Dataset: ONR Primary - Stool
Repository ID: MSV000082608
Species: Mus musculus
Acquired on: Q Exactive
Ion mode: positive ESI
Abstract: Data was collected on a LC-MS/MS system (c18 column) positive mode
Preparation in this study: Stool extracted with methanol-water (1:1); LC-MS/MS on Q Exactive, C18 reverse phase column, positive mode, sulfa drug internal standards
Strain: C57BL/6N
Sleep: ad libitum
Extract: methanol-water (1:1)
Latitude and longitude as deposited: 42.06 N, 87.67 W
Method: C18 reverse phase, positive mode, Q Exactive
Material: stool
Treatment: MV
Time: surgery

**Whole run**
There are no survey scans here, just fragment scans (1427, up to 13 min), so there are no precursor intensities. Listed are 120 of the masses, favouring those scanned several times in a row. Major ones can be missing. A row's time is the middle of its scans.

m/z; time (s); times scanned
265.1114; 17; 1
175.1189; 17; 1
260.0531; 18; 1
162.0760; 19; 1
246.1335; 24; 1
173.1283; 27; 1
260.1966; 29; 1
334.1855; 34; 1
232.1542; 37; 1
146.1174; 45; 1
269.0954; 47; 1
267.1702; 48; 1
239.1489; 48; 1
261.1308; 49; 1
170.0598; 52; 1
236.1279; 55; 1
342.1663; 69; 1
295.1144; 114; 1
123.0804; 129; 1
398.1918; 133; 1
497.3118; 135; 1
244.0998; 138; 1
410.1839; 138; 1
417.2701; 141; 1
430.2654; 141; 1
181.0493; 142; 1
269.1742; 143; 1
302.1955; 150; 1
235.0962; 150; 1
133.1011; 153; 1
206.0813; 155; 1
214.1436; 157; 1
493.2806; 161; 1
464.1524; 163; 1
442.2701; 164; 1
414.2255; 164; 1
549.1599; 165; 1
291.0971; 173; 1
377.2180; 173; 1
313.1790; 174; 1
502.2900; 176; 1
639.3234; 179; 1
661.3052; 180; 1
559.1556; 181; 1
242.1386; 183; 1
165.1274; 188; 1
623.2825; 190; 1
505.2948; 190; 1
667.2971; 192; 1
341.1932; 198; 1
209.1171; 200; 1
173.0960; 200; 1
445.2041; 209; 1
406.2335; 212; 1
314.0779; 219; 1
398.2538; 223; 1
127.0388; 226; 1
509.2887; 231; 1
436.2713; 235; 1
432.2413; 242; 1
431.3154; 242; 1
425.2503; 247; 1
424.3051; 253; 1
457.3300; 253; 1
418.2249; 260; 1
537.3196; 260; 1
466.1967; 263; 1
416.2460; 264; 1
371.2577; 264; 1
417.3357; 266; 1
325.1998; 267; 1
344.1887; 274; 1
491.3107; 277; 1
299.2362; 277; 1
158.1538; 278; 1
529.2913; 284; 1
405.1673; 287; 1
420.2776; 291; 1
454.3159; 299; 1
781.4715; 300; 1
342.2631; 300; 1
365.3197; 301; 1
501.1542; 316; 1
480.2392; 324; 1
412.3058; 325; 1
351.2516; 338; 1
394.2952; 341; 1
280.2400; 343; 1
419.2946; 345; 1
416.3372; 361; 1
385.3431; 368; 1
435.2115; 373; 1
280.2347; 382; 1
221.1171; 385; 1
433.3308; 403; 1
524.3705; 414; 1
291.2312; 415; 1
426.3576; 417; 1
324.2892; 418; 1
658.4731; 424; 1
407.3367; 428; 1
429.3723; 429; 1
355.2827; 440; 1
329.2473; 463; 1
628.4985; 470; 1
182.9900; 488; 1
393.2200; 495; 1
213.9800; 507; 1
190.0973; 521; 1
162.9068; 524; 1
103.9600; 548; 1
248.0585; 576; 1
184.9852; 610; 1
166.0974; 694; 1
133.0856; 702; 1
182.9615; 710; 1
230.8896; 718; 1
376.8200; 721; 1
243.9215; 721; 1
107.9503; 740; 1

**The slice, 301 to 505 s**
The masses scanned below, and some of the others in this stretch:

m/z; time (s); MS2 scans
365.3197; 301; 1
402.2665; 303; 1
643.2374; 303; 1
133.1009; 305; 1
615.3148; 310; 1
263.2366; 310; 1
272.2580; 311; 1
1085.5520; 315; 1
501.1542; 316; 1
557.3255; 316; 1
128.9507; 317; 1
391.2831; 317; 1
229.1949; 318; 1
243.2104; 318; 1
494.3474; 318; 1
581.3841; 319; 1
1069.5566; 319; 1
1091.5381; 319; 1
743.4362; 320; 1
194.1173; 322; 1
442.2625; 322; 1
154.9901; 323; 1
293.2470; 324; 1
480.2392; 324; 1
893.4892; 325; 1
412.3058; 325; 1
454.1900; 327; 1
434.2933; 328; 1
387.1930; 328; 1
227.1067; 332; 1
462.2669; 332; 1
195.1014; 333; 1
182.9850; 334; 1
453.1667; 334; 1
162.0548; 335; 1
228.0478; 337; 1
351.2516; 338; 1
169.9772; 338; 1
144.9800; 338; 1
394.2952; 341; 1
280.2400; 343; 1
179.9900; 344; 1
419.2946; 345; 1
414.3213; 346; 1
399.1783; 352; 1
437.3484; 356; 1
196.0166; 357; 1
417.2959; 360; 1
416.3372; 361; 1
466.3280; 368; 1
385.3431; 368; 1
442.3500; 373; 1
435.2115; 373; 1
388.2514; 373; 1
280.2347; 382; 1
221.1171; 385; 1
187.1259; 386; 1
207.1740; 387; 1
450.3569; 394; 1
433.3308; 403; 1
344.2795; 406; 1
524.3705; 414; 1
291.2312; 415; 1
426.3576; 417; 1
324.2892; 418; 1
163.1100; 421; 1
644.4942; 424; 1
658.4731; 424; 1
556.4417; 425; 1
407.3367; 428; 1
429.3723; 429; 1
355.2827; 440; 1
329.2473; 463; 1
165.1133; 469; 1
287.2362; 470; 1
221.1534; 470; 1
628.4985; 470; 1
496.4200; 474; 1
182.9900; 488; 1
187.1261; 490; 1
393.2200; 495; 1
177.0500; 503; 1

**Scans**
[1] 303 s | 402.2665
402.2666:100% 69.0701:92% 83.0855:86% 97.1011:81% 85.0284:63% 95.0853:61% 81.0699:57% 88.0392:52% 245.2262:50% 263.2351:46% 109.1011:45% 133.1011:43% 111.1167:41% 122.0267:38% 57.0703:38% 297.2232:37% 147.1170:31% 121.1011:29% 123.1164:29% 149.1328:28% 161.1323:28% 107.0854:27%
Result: Ion C21H40NO4S+, likely [M+H]+ of C21H39NO4S; structure open.
Assigned peaks: m/z 57.0703 C4H9+ | m/z 69.0701 C5H9+ | m/z 81.0699 C6H9+ | m/z 83.0855 C6H11+ | m/z 85.0284 C4H5O2+ | m/z 88.0392 C3H6NO2+ | m/z 95.0853 C7H11+ | m/z 97.1011 C7H13+ | m/z 107.0854 C8H11+ | m/z 109.1011 C8H13+ | m/z 111.1167 C8H15+ | m/z 121.1011 C9H13+ | m/z 122.0267 C3H8NO2S+ | m/z 123.1164 C9H15+ | m/z 133.1011 C10H13+ | m/z 147.1170 C11H15+ | m/z 149.1328 C11H17+ | m/z 161.1323 C12H17+ | m/z 245.2262 C18H29+ | m/z 297.2232 C18H33OS+ (loss of C3H7NO3) | m/z 402.2666 C21H40NO4S+ (precursor)
Chance of each structure for C21H39NO4S [M+H]+: 4-(2-amino-2-carboxyethyl)sulfanyloctadec-5-enoic acid, CCCCCCCCCCCCC=CC(CCC(=O)O)SCC(N)C(=O)O (34%) | CCCCCCCCC=CCCCCCC(CC(=O)O)SCC(N)C(=O)O (in silico) (4%) | something else (62%)

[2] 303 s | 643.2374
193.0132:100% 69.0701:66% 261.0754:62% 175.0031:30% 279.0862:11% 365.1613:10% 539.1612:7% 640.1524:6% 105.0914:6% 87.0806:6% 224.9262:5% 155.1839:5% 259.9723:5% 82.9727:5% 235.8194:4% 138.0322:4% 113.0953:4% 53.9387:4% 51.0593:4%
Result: Fragments with one fitting formula: 105.0914 C5H13O2+, 87.0806 C5H11O+, 69.0701 C5H9+.

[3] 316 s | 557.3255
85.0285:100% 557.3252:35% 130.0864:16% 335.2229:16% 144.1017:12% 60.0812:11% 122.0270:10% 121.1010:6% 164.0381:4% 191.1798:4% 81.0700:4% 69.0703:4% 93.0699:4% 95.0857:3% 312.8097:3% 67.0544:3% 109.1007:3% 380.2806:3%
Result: Fragments with one fitting formula: 144.1017 C7H14NO2+, 130.0864 C6H12NO2+, 121.1010 C9H13+, 85.0285 C4H5O2+, 60.0812 C3H10N+.

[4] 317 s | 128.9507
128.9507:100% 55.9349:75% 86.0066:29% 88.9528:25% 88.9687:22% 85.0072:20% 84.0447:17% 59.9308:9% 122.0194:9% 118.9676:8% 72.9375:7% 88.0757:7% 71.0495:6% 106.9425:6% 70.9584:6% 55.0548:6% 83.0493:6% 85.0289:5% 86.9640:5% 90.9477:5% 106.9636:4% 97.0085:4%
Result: Likely inorganic or metal-containing ion.

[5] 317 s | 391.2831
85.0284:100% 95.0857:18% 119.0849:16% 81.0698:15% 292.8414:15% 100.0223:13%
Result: Best ion formula, uncertain: C24H39O4+.
Assigned peaks: m/z 81.0698 C6H9+ | m/z 85.0284 C4H5O2+ | m/z 95.0857 C7H11+ | m/z 119.0849 C9H11+
Chance of each structure for C24H38O4 [M+H]+: C=C(CO)C(=O)OCCCC(CCCO)c1ccc(CCCCC)c(CC)c1 (11%) | something else (89%)

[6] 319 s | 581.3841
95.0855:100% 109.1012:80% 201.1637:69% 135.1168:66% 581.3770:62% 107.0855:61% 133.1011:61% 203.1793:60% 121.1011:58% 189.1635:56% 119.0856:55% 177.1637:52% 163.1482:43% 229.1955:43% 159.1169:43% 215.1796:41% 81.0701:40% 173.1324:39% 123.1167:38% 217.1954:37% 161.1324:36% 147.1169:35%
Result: Candidate ion formulas, none certain: C36H53O6+ 0.42. Fragments with one fitting formula: 173.1324 C13H17+, 163.1482 C12H19+, 161.1324 C12H17+, 159.1169 C12H15+, 147.1169 C11H15+, 135.1168 C10H15+, 133.1011 C10H13+, 123.1167 C9H15+, 121.1011 C9H13+, 119.0856 C9H11+, 109.1012 C8H13+, 107.0855 C8H11+, 95.0855 C7H11+, 81.0701 C6H9+.

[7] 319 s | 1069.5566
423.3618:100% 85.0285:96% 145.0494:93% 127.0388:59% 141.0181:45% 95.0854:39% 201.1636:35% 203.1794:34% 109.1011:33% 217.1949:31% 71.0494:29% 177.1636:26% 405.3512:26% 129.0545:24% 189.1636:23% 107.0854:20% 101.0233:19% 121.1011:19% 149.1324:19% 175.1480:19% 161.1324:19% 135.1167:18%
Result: [M+H]+ of C54H84O21; probably Soyasaponin bg, CC1=C(O)C(=O)CC(OC2CC(C)(C)CC3C4=CCC5C6(C)CCC(OC7OC(C(=O)O)C(O)C(O)C7OC7OC(CO)C(O)C(O)C7OC7OC(C)C(O)C(O)C7O)C(C)(CO)C6CCC5(C)C4(C)CCC23C)O1 or a near isomer.
Assigned peaks: m/z 71.0494 C4H7O+ | m/z 85.0285 C4H5O2+ | m/z 95.0854 C7H11+ | m/z 101.0233 C4H5O3+ | m/z 107.0854 C8H11+ | m/z 109.1011 C8H13+ | m/z 121.1011 C9H13+ | m/z 127.0388 C6H7O3+ | m/z 129.0545 C6H9O3+ | m/z 135.1167 C10H15+ | m/z 141.0181 C6H5O4+ | m/z 145.0494 C6H9O4+ | m/z 149.1324 C11H17+ | m/z 161.1324 C12H17+ | m/z 175.1480 C13H19+ | m/z 177.1636 C13H21+ | m/z 189.1636 C14H21+ | m/z 201.1636 C15H21+ | m/z 203.1794 C15H23+ | m/z 217.1949 C16H25+ | m/z 405.3512 C30H45+ | m/z 423.3618 C30H47O+
Chance of each structure: Soyasaponin bg, CC1=C(O)C(=O)CC(OC2CC(C)(C)CC3C4=CCC5C6(C)CCC(OC7OC(C(=O)O)C(O)C(O)C7OC7OC(CO)C(O)C(O)C7OC7OC(C)C(O)C(O)C7O)C(C)(CO)C6CCC5(C)C4(C)CCC23C)O1 as [M+H]+ (21%) | Primulic acid, CC1OC(OC2C(OC3CCC4(C)C(CCC5(C)C4CC=C4C6CC(C)(C)CCC6(CO)C(O)CC45C)C3(C)C)OC(C(=O)O)C(OC3OC(COC4OC(CO)C(O)C(O)C4O)C(O)C(O)C3O)C2O)C(O)C(O)C1O as [M+H-2H2O]+ (3%) | something else (76%)

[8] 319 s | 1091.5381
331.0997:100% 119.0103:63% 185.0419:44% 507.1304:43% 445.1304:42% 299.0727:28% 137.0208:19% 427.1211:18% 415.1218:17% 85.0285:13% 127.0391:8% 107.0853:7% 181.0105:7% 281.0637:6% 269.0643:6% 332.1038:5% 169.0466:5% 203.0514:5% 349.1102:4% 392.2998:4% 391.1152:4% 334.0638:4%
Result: Appears at about the same time as scan 7, and together they fit one molecule, C54H84O21, as [M+H]+ there and [M+Na]+ here. [M+Na]+ of C54H84O21; probably Soyasaponin bg, CC1=C(O)C(=O)CC(OC2CC(C)(C)CC3C4=CCC5C6(C)CCC(OC7OC(C(=O)O)C(O)C(O)C7OC7OC(CO)C(O)C(O)C7OC7OC(C)C(O)C(O)C7O)C(C)(CO)C6CCC5(C)C4(C)CCC23C)O1 or a near isomer.
Assigned peaks: m/z 85.0285 C4H5O2+ | m/z 107.0853 C8H11+ | m/z 119.0103 C5H4NaO2+ | m/z 127.0391 C6H7O3+ | m/z 137.0208 C5H6NaO3+ | m/z 169.0466 C6H10NaO4+ | m/z 181.0105 C6H6NaO5+ | m/z 185.0419 C6H10NaO5+ | m/z 269.0643 C12H13O7+ | m/z 281.0637 C11H14NaO7+ | m/z 299.0727 C11H16NaO8+ | m/z 331.0997 C12H20NaO9+ | m/z 349.1102 C12H22NaO10+ | m/z 391.1152 C21H20NaO6+ | m/z 427.1211 C17H24NaO11+ | m/z 445.1304 C17H26NaO12+
Chance of each structure for C54H84O21 [M+Na]+: Soyasaponin bg, CC1=C(O)C(=O)CC(OC2CC(C)(C)CC3C4=CCC5C6(C)CCC(OC7OC(C(=O)O)C(O)C(O)C7OC7OC(CO)C(O)C(O)C7OC7OC(C)C(O)C(O)C7O)C(C)(CO)C6CCC5(C)C4(C)CCC23C)O1 (46%) | something else (54%)

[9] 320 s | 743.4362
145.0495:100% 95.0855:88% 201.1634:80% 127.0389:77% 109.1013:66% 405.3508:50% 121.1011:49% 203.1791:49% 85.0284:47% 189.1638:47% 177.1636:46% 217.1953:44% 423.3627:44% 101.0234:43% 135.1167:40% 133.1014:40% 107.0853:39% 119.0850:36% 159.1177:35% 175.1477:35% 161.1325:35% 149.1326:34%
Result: Candidate ion formulas, none certain: C42H63O11+ 0.69. Top candidate: [M+H]+ of C42H62O11. Assuming C42H63O11+: peaks explained: 423.3627 C30H47O+, 405.3508 C30H45+, 217.1953 C16H25+, 203.1791 C15H23+, 201.1634 C15H21+, 189.1638 C14H21+, 177.1636 C13H21+, 175.1477 C13H19+, 161.1325 C12H17+, 159.1177 C12H15+, 149.1326 C11H17+, 145.0495 C6H9O4+, 135.1167 C10H15+, 133.1014 C10H13+, 127.0389 C6H7O3+, 121.1011 C9H13+, 119.0850 C9H11+, 109.1013 C8H13+, 107.0853 C8H11+, 101.0234 C4H5O3+, 95.0855 C7H11+, 85.0284 C4H5O2+.

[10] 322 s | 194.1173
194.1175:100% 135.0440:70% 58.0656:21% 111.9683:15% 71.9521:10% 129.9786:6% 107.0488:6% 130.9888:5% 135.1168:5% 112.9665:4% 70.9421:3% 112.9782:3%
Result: Tentatively (4-carboxyphenyl)methyl-trimethylazanium, C[N+](C)(C)Cc1ccc(C(=O)O)cc1 (C11H16NO2, [M]+).
Assigned peaks: m/z 58.0656 C3H8N+ (loss of C8H8O2) | m/z 107.0488 C7H7O+ (loss of C4H9NO) | m/z 135.0440 C8H7O2+ (loss of C3H9N) | m/z 135.1168 C10H15+ (loss of CHNO2) | m/z 194.1175 C11H16NO2+ (precursor)
Chance of each structure for C11H16NO2 [M]+: (4-carboxyphenyl)methyl-trimethylazanium, C[N+](C)(C)Cc1ccc(C(=O)O)cc1 (51%) | something else (49%)

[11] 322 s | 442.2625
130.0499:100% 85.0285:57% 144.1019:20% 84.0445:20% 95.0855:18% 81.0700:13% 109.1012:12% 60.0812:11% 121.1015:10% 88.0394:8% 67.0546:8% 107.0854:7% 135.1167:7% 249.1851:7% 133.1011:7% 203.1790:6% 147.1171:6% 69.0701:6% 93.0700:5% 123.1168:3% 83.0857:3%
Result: Candidate ion formulas, none certain: C23H40NO5S+ 0.35. Fragments with one fitting formula: 147.1171 C11H15+, 144.1019 C7H14NO2+, 135.1167 C10H15+, 133.1011 C10H13+, 130.0499 C5H8NO3+, 121.1015 C9H13+, 109.1012 C8H13+, 107.0854 C8H11+, 95.0855 C7H11+, 93.0700 C7H9+, 88.0394 C3H6NO2+, 85.0285 C4H5O2+, 84.0445 C4H6NO+, 81.0700 C6H9+, 69.0701 C5H9+, 67.0546 C5H7+, 60.0812 C3H10N+.

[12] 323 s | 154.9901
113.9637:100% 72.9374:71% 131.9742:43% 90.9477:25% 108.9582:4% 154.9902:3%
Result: Likely inorganic or metal-containing ion.

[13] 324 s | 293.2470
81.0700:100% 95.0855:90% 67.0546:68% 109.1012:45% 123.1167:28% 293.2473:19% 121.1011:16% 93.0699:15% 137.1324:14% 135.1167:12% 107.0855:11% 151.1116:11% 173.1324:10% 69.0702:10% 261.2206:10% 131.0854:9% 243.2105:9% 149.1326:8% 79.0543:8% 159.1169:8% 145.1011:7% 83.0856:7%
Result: A weak lead: FA 18:3 methyl ester, C19H32O2, [M+H]+.
Assigned peaks: m/z 67.0546 C5H7+ | m/z 69.0702 C5H9+ | m/z 79.0543 C6H7+ | m/z 81.0700 C6H9+ | m/z 83.0856 C6H11+ | m/z 93.0699 C7H9+ | m/z 95.0855 C7H11+ (loss of C12H22O2) | m/z 107.0855 C8H11+ (loss of C11H22O2) | m/z 109.1012 C8H13+ (loss of C11H20O2) | m/z 121.1011 C9H13+ (loss of C10H20O2) | m/z 123.1167 C9H15+ (loss of C10H18O2) | m/z 131.0854 C10H11+ | m/z 135.1167 C10H15+ (loss of C9H18O2) | m/z 137.1324 C10H17+ (loss of C9H16O2) | m/z 145.1011 C11H13+ | m/z 149.1326 C11H17+ (loss of C8H16O2) | m/z 151.1116 C10H15O+ (loss of C9H18O) | m/z 159.1169 C12H15+ | m/z 243.2105 C18H27+ | m/z 261.2206 C18H29O+ (loss of CH4O) | m/z 293.2473 C19H33O2+ (precursor)

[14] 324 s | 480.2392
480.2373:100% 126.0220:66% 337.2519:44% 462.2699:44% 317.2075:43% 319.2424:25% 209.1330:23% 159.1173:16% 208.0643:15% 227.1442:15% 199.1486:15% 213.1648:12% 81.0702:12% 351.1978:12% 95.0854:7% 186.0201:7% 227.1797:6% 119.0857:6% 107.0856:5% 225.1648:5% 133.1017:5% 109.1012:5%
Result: Neutral losses: C5H7NO3 to 351.1978. Fragments with one fitting formula: 159.1173 C12H15+, 133.1017 C10H13+, 119.0857 C9H11+, 109.1012 C8H13+, 107.0856 C8H11+, 95.0854 C7H11+, 81.0702 C6H9+.

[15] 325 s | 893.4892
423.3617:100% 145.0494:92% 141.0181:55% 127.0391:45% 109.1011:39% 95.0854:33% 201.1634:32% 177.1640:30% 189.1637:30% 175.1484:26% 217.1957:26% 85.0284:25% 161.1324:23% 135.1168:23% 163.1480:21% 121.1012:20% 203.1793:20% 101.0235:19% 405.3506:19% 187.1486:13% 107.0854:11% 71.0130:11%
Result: Best ion formula, uncertain: C47H73O16+.
Assigned peaks: m/z 71.0130 C3H3O2+ | m/z 85.0284 C4H5O2+ | m/z 95.0854 C7H11+ | m/z 101.0235 C4H5O3+ | m/z 107.0854 C8H11+ | m/z 109.1011 C8H13+ | m/z 121.1012 C9H13+ | m/z 127.0391 C6H7O3+ | m/z 135.1168 C10H15+ | m/z 141.0181 C6H5O4+ | m/z 145.0494 C6H9O4+ | m/z 161.1324 C12H17+ | m/z 163.1480 C12H19+ | m/z 175.1484 C13H19+ | m/z 177.1640 C13H21+ | m/z 187.1486 C14H19+ | m/z 189.1637 C14H21+ | m/z 201.1634 C15H21+ | m/z 203.1793 C15H23+ | m/z 217.1957 C16H25+ | m/z 405.3506 C30H45+ | m/z 423.3617 C30H47O+

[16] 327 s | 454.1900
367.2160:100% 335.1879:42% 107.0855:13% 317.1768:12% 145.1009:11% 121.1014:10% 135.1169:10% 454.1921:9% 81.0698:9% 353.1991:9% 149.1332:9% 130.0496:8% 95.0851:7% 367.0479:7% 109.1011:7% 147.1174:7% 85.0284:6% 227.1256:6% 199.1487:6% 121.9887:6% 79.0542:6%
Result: Fragments with one fitting formula: 147.1174 C11H15+, 145.1009 C11H13+, 135.1169 C10H15+, 130.0496 C5H8NO3+, 121.1014 C9H13+, 109.1011 C8H13+, 107.0855 C8H11+, 95.0851 C7H11+, 85.0284 C4H5O2+, 81.0698 C6H9+, 79.0542 C6H7+.

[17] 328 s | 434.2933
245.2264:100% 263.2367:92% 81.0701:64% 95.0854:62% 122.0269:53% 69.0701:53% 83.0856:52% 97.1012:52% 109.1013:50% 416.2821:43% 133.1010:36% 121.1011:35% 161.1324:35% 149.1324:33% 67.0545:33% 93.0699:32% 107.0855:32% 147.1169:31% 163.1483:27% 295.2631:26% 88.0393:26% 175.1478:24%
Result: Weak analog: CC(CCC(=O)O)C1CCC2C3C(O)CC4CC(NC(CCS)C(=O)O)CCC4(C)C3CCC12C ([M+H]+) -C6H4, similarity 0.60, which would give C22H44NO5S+. Candidate ion formulas, none certain: C22H44NO5S+ 0.80. Top candidate: [M+H]+ of C22H43NO5S. Assuming C22H44NO5S+: assigned ions: 416.2821 C22H42NO4S+, 295.2631 C19H35O2+, 263.2367 C18H31O+, 175.1478 C13H19+, 163.1483 C12H19+, 161.1324 C12H17+, 149.1324 C11H17+, 147.1169 C11H15+, 133.1010 C10H13+, 122.0269 C3H8NO2S+, 121.1011 C9H13+, 109.1013 C8H13+, 107.0855 C8H11+, 97.1012 C7H13+, 95.0854 C7H11+, 93.0699 C7H9+, 88.0393 C3H6NO2+, 83.0856 C6H11+, 81.0701 C6H9+, 69.0701 C5H9+, 67.0545 C5H7+. Neutral losses: H2O to 416.2821.

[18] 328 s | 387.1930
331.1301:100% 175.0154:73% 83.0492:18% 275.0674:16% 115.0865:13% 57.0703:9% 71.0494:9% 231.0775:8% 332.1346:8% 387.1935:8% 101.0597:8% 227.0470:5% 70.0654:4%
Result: Best ion formula, uncertain: C21H27N2O5+.
Assigned peaks: m/z 57.0703 C4H9+ | m/z 70.0654 C4H8N+ | m/z 71.0494 C4H7O+ | m/z 83.0492 C5H7O+ | m/z 101.0597 C5H9O2+ | m/z 115.0865 C5H11N2O+ | m/z 331.1301 C17H19N2O5+ (loss of C4H8) | m/z 387.1935 C21H27N2O5+ (precursor)

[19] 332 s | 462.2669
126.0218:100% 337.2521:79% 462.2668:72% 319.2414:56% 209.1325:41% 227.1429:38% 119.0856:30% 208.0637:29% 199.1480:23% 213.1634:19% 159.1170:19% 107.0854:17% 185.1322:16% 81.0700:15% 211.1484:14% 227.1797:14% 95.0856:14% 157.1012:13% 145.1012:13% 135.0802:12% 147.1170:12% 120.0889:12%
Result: Best ion formula, uncertain: C26H40NO4S+.
Assigned peaks: m/z 81.0700 C6H9+ | m/z 95.0856 C7H11+ | m/z 107.0854 C8H11+ | m/z 119.0856 C9H11+ | m/z 126.0218 C2H8NO3S+ | m/z 135.0802 C9H11O+ | m/z 145.1012 C11H13+ | m/z 147.1170 C11H15+ | m/z 157.1012 C12H13+ | m/z 159.1170 C12H15+ | m/z 185.1322 C14H17+ | m/z 199.1480 C15H19+ | m/z 208.0637 C7H14NO4S+ | m/z 209.1325 C16H17+ | m/z 211.1484 C16H19+ | m/z 213.1634 C16H21+ | m/z 227.1429 C16H19O+ | m/z 227.1797 C17H23+ | m/z 319.2414 C24H31+ | m/z 337.2521 C24H33O+ (loss of C2H7NO3S) | m/z 462.2668 C26H40NO4S+ (precursor)

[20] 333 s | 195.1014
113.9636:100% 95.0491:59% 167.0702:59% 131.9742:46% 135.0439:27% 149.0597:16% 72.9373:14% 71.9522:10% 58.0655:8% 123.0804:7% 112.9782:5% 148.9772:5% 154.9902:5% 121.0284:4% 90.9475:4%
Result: Ion C11H15O3+, likely [M+H]+ of C11H14O3; structure open.

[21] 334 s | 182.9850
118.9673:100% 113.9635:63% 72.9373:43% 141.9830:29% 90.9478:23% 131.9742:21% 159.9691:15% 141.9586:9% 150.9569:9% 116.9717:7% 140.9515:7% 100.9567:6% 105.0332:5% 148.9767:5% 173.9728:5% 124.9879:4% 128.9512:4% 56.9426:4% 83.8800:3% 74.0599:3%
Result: Likely inorganic or metal-containing ion.

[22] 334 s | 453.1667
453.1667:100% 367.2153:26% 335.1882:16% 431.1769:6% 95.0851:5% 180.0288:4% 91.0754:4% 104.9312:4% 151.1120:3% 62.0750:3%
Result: Best ion formula, uncertain: C24H30KO6+. This scan alone may not settle the call.

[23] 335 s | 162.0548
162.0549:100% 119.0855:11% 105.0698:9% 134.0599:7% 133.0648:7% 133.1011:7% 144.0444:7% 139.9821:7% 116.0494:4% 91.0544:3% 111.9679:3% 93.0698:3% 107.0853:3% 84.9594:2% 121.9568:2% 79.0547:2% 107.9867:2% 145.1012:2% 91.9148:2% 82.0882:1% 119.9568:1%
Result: Ion C9H8NO2+, likely [M+H]+ of C9H7NO2; structure open.

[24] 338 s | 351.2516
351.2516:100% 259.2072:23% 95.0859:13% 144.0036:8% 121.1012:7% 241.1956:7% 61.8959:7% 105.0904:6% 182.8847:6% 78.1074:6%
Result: Best ion formula, uncertain: C21H35O4+. This scan alone may not settle the call.

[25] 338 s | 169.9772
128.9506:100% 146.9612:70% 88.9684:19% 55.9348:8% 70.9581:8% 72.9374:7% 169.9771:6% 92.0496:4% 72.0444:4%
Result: Likely inorganic or metal-containing ion.

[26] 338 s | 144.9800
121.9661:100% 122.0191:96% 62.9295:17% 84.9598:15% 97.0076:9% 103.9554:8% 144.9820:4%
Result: Likely inorganic or metal-containing ion.

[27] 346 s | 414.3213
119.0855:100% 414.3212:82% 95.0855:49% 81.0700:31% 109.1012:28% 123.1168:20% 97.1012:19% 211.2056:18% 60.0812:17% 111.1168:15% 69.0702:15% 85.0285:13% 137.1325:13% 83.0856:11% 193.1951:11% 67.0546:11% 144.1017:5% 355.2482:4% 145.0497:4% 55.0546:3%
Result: The ion is C23H44NO5+.
Assigned peaks: m/z 60.0812 C3H10N+ | m/z 67.0546 C5H7+ | m/z 69.0702 C5H9+ | m/z 81.0700 C6H9+ | m/z 83.0856 C6H11+ | m/z 85.0285 C4H5O2+ | m/z 95.0855 C7H11+ | m/z 97.1012 C7H13+ | m/z 109.1012 C8H13+ | m/z 111.1168 C8H15+ | m/z 119.0855 C9H11+ | m/z 123.1168 C9H15+ | m/z 137.1325 C10H17+ | m/z 144.1017 C7H14NO2+ | m/z 193.1951 C14H25+ | m/z 211.2056 C14H27O+ | m/z 414.3212 C23H44NO5+ (precursor)

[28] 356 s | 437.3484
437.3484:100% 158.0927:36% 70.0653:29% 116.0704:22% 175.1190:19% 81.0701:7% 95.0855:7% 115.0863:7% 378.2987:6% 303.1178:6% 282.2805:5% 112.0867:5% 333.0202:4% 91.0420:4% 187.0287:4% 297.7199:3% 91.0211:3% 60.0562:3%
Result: Likely the lipid FA 18:2 amide of arginine (C24H44N4O3, [M+H]+).
Assigned peaks: m/z 70.0653 C4H8N+ | m/z 81.0701 C6H9+ | m/z 91.0420 C6H5N+• | m/z 95.0855 C7H11+ | m/z 112.0867 C5H10N3+ | m/z 115.0863 C5H11N2O+ | m/z 116.0704 C5H10NO2+ | m/z 158.0927 C6H12N3O2+ | m/z 175.1190 C6H15N4O2+ | m/z 437.3484 C24H45N4O3+ (precursor)

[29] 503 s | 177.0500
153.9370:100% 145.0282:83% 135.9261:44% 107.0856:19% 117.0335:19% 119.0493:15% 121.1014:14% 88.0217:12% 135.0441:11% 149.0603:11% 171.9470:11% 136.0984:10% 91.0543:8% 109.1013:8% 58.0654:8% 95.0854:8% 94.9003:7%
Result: Fragments with one fitting formula: 91.0543 C7H7+.

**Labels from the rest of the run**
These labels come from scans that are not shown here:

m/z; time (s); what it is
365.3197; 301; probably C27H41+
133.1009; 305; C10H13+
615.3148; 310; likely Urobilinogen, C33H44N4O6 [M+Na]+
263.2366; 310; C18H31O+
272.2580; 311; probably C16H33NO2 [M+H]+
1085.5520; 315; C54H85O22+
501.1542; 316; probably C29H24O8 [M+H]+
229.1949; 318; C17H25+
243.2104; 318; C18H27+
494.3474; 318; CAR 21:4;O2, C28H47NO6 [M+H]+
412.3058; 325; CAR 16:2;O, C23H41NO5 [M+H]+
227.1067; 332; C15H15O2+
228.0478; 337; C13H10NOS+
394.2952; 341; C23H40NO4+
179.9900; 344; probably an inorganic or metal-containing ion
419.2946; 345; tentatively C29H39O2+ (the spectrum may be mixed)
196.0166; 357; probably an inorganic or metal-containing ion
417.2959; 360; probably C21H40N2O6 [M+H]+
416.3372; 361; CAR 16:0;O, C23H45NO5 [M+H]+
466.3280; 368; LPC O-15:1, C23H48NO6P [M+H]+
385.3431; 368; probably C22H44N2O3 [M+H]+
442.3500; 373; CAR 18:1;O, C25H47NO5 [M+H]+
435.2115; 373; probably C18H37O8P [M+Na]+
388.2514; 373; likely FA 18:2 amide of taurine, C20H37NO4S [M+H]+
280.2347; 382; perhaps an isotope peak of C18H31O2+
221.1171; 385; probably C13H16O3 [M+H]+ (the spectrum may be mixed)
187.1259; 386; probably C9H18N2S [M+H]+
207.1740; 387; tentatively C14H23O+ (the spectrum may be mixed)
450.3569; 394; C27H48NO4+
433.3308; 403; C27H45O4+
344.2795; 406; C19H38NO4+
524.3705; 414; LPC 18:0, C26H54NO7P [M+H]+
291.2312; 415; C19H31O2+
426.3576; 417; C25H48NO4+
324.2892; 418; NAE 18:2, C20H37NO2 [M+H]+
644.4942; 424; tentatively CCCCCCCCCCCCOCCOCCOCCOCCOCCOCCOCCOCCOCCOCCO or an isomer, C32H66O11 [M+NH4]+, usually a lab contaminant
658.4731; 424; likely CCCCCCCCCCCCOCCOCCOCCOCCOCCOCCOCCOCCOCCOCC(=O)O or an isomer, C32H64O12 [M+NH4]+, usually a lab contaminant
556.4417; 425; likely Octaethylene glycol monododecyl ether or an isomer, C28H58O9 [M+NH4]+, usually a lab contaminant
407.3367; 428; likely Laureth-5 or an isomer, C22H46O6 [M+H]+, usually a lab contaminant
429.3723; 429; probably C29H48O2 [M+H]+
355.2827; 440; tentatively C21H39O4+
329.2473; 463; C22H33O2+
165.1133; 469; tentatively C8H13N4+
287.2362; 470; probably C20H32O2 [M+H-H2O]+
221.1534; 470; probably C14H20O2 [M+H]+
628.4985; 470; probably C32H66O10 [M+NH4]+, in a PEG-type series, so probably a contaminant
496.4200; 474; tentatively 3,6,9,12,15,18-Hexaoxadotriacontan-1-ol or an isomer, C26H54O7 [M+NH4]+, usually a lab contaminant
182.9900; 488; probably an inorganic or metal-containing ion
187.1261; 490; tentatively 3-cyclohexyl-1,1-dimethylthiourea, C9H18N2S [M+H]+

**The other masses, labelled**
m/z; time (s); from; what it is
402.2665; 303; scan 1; probably C21H39NO4S [M+H]+
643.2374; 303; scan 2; unlabelled
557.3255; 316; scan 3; unlabelled
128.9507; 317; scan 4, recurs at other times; probably an inorganic or metal-containing ion (perhaps background, or a peak's tail)
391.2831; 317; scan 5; tentatively C24H39O4+
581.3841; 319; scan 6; unlabelled
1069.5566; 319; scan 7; likely Soyasaponin bg or an isomer, C54H84O21 [M+H]+
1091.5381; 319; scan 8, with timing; probably [M+Na]+ of the molecule that gives 1069.5566 (likely Soyasaponin bg or an isomer)
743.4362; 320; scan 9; unlabelled
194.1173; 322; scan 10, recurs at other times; tentatively (4-carboxyphenyl)methyl-trimethylazanium, C11H16NO2 [M]+, usually a lab contaminant (perhaps background, or a peak's tail)
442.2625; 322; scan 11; unlabelled
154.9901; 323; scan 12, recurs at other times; probably an inorganic or metal-containing ion (perhaps background, or a peak's tail)
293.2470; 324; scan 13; tentatively FA 18:3 methyl ester, C19H32O2 [M+H]+
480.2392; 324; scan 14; unlabelled
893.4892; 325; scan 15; tentatively C47H73O16+
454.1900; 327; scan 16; unlabelled
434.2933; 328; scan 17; unlabelled
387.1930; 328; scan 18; tentatively C21H27N2O5+
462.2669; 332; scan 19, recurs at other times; tentatively C26H40NO4S+ (perhaps background, or a peak's tail)
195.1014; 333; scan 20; probably C11H14O3 [M+H]+
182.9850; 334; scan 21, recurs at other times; probably an inorganic or metal-containing ion (perhaps background, or a peak's tail)
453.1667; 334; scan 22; tentatively C24H30KO6+
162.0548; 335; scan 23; probably C9H7NO2 [M+H]+
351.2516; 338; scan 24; tentatively C21H35O4+
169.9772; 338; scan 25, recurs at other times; probably an inorganic or metal-containing ion (perhaps background, or a peak's tail)
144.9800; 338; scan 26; probably an inorganic or metal-containing ion
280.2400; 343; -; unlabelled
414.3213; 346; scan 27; C23H44NO5+
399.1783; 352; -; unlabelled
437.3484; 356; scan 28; likely FA 18:2 amide of arginine, C24H44N4O3 [M+H]+
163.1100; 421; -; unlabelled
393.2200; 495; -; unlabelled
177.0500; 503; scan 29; unlabelled

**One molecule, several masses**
- At 319 s, 2 masses probably come from one molecule, likely Soyasaponin bg or an isomer (C54H84O21): 1069.5566 [M+H]+ and 1091.5381 [M+Na]+.